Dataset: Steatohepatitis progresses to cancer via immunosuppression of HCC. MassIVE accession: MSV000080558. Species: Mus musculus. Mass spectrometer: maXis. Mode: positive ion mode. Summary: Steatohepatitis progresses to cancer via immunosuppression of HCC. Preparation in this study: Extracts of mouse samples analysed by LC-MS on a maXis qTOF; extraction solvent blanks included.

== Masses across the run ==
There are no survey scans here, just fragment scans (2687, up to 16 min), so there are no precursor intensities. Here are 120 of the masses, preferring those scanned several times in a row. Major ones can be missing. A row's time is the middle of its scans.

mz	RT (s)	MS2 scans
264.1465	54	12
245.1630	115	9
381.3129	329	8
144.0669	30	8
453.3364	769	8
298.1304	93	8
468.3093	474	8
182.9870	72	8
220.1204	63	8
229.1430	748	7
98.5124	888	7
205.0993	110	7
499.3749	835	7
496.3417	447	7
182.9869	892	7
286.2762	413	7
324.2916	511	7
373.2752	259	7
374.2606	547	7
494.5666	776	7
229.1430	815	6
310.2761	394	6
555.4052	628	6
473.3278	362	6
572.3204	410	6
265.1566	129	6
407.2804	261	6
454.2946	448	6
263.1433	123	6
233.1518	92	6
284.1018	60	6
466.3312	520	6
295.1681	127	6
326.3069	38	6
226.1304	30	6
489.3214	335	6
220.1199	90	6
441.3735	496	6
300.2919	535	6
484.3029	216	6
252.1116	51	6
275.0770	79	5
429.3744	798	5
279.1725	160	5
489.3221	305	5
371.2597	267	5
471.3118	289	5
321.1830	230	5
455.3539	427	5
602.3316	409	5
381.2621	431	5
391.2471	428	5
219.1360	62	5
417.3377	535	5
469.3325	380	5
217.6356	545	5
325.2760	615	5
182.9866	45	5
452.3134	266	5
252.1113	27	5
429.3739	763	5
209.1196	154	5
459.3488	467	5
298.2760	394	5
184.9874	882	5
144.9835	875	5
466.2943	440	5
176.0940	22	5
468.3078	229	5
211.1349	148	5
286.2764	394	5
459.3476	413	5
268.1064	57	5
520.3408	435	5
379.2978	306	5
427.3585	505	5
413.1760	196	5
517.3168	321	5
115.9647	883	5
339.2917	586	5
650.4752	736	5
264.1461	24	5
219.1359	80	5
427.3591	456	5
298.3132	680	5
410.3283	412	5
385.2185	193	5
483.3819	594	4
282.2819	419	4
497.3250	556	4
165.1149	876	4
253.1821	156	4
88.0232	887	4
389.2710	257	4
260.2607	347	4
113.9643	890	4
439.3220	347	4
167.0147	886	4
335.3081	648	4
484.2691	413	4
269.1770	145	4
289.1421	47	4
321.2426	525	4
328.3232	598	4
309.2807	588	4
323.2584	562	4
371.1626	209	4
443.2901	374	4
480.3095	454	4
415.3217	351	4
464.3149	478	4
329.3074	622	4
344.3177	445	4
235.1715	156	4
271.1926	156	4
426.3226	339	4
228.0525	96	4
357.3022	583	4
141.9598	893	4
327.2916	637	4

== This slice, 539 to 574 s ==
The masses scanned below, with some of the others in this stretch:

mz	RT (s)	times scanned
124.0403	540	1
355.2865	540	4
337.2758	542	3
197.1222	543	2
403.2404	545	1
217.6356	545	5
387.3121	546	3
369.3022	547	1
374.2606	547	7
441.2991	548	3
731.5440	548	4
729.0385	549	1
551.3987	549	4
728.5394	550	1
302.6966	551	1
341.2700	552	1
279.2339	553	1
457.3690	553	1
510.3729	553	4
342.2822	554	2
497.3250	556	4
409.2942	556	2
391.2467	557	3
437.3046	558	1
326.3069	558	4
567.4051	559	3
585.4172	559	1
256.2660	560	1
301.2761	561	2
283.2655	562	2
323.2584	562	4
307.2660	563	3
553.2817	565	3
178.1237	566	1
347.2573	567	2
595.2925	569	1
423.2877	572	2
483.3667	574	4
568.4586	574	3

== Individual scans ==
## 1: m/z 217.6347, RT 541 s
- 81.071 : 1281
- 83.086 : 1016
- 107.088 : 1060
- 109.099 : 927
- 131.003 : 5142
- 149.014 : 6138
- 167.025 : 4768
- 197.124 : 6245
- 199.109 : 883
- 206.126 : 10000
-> Not annotated.

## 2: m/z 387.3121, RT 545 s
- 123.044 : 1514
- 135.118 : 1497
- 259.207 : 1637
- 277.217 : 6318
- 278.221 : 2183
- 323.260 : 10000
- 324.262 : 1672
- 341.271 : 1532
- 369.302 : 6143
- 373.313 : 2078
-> Formula candidates: C23H39N4O+, score 0.36. Mass differences fit H2O to 369.302, C2H6O to 341.271. Small ions: 135.118 C10H15+.

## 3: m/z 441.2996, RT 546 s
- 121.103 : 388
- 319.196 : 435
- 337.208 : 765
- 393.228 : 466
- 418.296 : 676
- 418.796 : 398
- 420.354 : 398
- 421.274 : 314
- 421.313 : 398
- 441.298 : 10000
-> Ion formula probably C21H46O7P+. This scan alone may not settle the call.

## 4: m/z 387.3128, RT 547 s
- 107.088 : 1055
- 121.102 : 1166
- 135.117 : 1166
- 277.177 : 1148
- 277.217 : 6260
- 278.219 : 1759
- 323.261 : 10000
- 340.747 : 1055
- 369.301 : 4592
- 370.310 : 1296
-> Formula candidates: C22H43O5+, score 0.72; C23H39N4O+, score 0.24. Top candidate: [M+H]+ of C22H42O5. Assuming C22H43O5+: peaks explained: 369.301 C22H41O4+, 323.261 C20H35O3+, 135.117 C10H15+, 121.102 C9H13+. Mass differences fit H2O to 369.301.

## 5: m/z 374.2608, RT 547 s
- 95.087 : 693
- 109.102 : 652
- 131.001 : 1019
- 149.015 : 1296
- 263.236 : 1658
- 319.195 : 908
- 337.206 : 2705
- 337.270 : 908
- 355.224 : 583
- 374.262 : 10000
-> Small ions: 109.102 C8H13+.

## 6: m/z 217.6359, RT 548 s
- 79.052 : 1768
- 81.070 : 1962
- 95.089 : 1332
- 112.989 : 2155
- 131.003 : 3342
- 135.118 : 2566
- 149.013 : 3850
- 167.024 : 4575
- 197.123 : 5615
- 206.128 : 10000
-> Unknown.

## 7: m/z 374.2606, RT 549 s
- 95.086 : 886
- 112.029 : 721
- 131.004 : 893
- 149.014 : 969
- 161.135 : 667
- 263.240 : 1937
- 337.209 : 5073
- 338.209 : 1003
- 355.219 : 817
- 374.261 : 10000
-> Small ions: 95.086 C7H11+.

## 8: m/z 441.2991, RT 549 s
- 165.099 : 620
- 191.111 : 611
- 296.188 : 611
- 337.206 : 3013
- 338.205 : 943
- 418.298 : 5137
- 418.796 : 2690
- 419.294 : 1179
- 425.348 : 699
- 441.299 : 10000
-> Ion formula probably C21H46O7P+. This scan alone may not settle the call. Much of the strong signal is not assigned to this ion.

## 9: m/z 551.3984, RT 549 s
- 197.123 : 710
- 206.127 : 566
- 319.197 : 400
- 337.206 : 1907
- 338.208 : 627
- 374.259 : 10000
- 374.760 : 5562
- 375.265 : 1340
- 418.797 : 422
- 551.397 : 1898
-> Ion formula probably C31H56N2O4P+. This ion alone may not settle the call.

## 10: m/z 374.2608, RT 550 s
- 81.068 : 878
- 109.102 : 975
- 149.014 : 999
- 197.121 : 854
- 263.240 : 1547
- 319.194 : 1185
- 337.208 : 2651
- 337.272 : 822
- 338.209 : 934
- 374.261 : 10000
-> Small ions: 109.102 C8H13+.

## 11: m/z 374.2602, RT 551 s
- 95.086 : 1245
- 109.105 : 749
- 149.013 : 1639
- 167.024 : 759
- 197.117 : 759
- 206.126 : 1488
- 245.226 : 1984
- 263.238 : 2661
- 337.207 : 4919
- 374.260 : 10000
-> No annotation.

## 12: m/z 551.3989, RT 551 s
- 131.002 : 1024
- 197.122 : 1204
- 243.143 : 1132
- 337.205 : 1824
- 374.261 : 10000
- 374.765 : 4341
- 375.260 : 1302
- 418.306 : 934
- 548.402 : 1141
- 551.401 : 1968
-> Ion formula probably C31H56N2O4P+. This ion alone may not settle the call.

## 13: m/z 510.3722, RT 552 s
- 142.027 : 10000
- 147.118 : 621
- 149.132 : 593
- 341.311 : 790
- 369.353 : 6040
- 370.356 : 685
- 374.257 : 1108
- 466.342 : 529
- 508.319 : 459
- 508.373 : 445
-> [M+H]+ of C29H52NO4P; probably CC(C)CCCC(C)C1CCC2C3CC=C4CC(OP(=O)(O)OCCN)CCC4(C)C3CCC12C or a near isomer.
Structure candidates for C29H52NO4P [M+H]+, most likely first:
- CC(C)CCCC(C)C1CCC2C3CC=C4CC(OP(=O)(O)OCCN)CCC4(C)C3CCC12C 0.34
- none of these 0.66
Peak assignments:
- 466.342 C27H49NO3P+ loss of C2H4O
- 369.353 C27H45+
- 149.132 C11H17+
- 147.118 C11H15+
- 142.027 C2H9NO4P+

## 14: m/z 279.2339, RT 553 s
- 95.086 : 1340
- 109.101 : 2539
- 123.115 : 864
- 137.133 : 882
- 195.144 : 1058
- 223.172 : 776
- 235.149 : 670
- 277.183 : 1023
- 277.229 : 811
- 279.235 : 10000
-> Ion formula probably C18H31O2+.

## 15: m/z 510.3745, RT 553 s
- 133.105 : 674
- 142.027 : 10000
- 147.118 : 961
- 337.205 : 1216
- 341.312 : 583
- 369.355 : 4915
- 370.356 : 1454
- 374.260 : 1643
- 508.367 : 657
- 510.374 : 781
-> [M+H]+ of C29H52NO4P; probably CC(C)CCCC(C)C1CCC2C3CC=C4CC(OP(=O)(O)OCCN)CCC4(C)C3CCC12C or a near isomer. Likely class: Steroids and steroid derivatives.
Structure candidates for C29H52NO4P [M+H]+, most likely first:
- CC(C)CCCC(C)C1CCC2C3CC=C4CC(OP(=O)(O)OCCN)CCC4(C)C3CCC12C 0.34
- none of these 0.66
Peak assignments:
- 510.374 precursor
- 369.355 C27H45+
- 147.118 C11H15+
- 142.027 C2H9NO4P+

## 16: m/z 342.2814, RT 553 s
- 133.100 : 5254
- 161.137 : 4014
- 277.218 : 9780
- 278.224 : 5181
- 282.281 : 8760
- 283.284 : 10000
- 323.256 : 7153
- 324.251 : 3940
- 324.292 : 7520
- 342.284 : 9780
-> Ion formula probably C23H36NO+. This scan alone may not settle the call. Much of the strong signal is not assigned to this ion.

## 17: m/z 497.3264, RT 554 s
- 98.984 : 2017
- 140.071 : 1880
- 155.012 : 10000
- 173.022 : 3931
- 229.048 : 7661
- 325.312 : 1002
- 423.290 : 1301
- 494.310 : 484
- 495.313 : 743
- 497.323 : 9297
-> Probably LPG O-18:1, C24H49O8P, as [M+H]+.
Peak assignments:
- 497.323 precursor
- 423.290 C21H44O6P+ loss of C3H6O2
- 325.312 C21H41O2+
- 173.022 C3H10O6P+
- 98.984 H4O4P+

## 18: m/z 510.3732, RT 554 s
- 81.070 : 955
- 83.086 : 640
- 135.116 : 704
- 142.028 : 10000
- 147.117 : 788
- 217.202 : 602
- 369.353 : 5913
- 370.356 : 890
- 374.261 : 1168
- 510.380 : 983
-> [M+H]+ of C29H52NO4P; probably CC(C)CCCC(C)C1CCC2C3CC=C4CC(OP(=O)(O)OCCN)CCC4(C)C3CCC12C or a near isomer. Likely class: Steroids and steroid derivatives.
Structure candidates for C29H52NO4P [M+H]+, most likely first:
- CC(C)CCCC(C)C1CCC2C3CC=C4CC(OP(=O)(O)OCCN)CCC4(C)C3CCC12C 0.34
- none of these 0.66
Peak assignments:
- 369.353 C27H45+
- 147.117 C11H15+
- 142.028 C2H9NO4P+
- 135.116 C10H15+
- 83.086 C6H11+
- 81.070 C6H9+

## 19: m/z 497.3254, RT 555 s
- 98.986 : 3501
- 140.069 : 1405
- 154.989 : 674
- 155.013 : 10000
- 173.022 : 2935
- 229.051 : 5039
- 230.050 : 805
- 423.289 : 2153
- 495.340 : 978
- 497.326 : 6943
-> The ion is C24H50O8P+.

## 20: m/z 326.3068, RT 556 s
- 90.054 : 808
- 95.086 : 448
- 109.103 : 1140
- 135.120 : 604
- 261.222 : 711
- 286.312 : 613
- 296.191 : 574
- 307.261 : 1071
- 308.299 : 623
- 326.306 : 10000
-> The ion is C20H40NO2+.

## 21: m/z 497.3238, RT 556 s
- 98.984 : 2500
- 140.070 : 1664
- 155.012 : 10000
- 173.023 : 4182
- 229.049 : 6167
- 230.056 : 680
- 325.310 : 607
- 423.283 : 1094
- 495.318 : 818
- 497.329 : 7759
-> The ion is C24H50O8P+.

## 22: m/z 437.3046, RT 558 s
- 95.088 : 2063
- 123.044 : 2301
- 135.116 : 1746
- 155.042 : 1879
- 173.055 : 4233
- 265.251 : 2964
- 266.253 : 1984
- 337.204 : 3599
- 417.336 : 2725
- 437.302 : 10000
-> Unassigned.

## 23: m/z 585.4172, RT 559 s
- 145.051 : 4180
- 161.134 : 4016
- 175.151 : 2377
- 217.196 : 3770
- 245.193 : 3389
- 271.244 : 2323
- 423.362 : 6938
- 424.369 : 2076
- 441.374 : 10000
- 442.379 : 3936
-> Ion formula probably C36H57O6+.
Peak assignments:
- 441.374 C30H49O2+
- 423.362 C30H47O+
- 271.244 C20H31+
- 245.193 C17H25O+
- 217.196 C16H25+
- 161.134 C12H17+
- 145.051 C6H9O4+

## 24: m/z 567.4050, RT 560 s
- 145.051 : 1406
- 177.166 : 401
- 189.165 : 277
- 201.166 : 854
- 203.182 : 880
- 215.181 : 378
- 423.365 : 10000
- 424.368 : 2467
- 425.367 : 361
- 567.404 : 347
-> Ion formula probably C36H55O5+.
Structure candidates for C36H56O6 [M+H-H2O]+, most likely first:
- CC1=C(O)C(=O)CC(OC2CC(C)(C)CC3C4=CCC5C6(C)CCC(O)C(C)(CO)C6CCC5(C)C4(C)CCC23C)O1 0.14
- none of these 0.86
Peak assignments:
- 567.404 precursor
- 423.365 C30H47O+
- 203.182 C15H23+
- 201.166 C15H21+
- 177.166 C13H21+
- 145.051 C6H9O4+

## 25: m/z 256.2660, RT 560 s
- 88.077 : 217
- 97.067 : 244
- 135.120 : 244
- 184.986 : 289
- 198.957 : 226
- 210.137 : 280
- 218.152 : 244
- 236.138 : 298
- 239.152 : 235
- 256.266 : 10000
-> The ion is C16H34NO+. This scan alone may not settle the call.

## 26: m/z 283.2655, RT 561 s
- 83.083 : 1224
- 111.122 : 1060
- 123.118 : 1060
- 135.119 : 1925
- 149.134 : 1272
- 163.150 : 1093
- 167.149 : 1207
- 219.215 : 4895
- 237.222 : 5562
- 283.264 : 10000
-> Probably FA 16:1 ethyl ester, C18H34O2, as [M+H]+.

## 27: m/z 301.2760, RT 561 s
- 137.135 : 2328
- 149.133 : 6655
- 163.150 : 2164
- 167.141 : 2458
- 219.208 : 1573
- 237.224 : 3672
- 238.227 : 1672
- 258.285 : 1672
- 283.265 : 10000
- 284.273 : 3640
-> Ion formula probably C18H37O3+. Likely class: Fatty Acyls.
Peak assignments:
- 283.265 C18H35O2+ loss of H2O
- 237.224 C16H29O+
- 163.150 C12H19+
- 149.133 C11H17+

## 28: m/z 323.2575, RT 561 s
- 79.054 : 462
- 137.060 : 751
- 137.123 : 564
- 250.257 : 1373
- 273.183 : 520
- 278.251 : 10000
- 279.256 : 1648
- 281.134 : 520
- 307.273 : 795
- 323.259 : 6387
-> Ion formula probably C18H36NaO3+. This ion alone may not settle the call. Much of the strong signal is not assigned to this ion.

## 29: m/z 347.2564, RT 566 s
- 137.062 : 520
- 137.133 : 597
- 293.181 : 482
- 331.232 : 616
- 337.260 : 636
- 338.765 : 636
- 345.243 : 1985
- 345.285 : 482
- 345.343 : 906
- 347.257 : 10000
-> Ion formula probably C22H35O3+. This scan alone may not settle the call.

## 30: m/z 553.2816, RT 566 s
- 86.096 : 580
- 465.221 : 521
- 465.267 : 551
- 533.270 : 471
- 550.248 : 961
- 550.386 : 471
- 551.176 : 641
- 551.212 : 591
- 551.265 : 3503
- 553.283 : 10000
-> Small ions: 86.096 C5H12N+.

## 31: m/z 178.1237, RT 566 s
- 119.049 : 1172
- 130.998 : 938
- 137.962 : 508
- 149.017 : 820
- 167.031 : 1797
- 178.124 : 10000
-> Ion formula probably C11H16NO+.

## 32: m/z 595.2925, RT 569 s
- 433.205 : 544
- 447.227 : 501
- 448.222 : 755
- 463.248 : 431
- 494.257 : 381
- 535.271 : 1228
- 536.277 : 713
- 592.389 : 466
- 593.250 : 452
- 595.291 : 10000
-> Ion formula probably C35H39N4O5+. This scan alone may not settle the call.
Peak assignments:
- 595.291 precursor
- 535.271 C33H35N4O3+ loss of C2H4O2
- 448.222 C26H30N3O4+
- 447.227 C27H31N2O4+

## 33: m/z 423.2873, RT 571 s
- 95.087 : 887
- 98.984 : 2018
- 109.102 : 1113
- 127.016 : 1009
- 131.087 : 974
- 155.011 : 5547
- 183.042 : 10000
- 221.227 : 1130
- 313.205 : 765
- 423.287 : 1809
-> Ion formula probably C21H44O6P+.
Structure candidates for C21H43O6P [M+H]+, most likely first:
- CCCCCCCCCCCCCCCC1OCC(COP(=O)(OC)OC)O1 0.20
- none of these 0.80
Peak assignments:
- 423.287 precursor
- 221.227 C16H29+
- 183.042 C5H12O5P+
- 155.011 C3H8O5P+
- 131.087 C10H11+
- 127.016 C2H8O4P+
- 109.102 C8H13+
- 98.984 H4O4P+
- 95.087 C7H11+

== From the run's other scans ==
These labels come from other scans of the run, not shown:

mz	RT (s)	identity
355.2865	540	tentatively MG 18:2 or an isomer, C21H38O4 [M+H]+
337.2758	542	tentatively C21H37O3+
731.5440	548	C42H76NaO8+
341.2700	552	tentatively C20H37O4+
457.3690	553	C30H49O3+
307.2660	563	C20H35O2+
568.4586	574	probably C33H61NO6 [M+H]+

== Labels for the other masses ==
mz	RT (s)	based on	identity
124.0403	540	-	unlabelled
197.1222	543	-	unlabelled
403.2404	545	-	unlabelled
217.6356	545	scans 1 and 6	unlabelled
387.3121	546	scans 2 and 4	unlabelled
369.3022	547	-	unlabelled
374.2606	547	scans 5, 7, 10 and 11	unlabelled
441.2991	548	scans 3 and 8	tentatively C21H46O7P+
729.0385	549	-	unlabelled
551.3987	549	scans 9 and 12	tentatively C31H56N2O4P+
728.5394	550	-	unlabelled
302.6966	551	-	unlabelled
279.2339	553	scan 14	tentatively C18H31O2+
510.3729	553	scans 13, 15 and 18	likely CC(C)CCCC(C)C1CCC2C3CC=C4CC(OP(=O)(O)OCCN)CCC4(C)C3CCC12C or an isomer, C29H52NO4P [M+H]+
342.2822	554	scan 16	tentatively C23H36NO+ (the spectrum may be mixed)
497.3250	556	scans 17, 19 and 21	likely LPG O-18:1, C24H49O8P [M+H]+
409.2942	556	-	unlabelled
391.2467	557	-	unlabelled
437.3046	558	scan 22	unlabelled
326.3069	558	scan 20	probably C20H40NO2+
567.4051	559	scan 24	tentatively C36H55O5+
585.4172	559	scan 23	tentatively C36H57O6+
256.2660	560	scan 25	probably C16H34NO+
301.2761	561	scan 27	tentatively C18H37O3+
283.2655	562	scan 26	likely FA 16:1 ethyl ester, C18H34O2 [M+H]+
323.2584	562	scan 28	tentatively C18H36NaO3+ (the spectrum may be mixed)
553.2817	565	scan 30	unlabelled
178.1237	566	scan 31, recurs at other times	tentatively C11H16NO+ (perhaps background, or a peak's tail)
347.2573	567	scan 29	tentatively C22H35O3+
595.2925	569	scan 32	tentatively C35H39N4O5+
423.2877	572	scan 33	tentatively C21H44O6P+
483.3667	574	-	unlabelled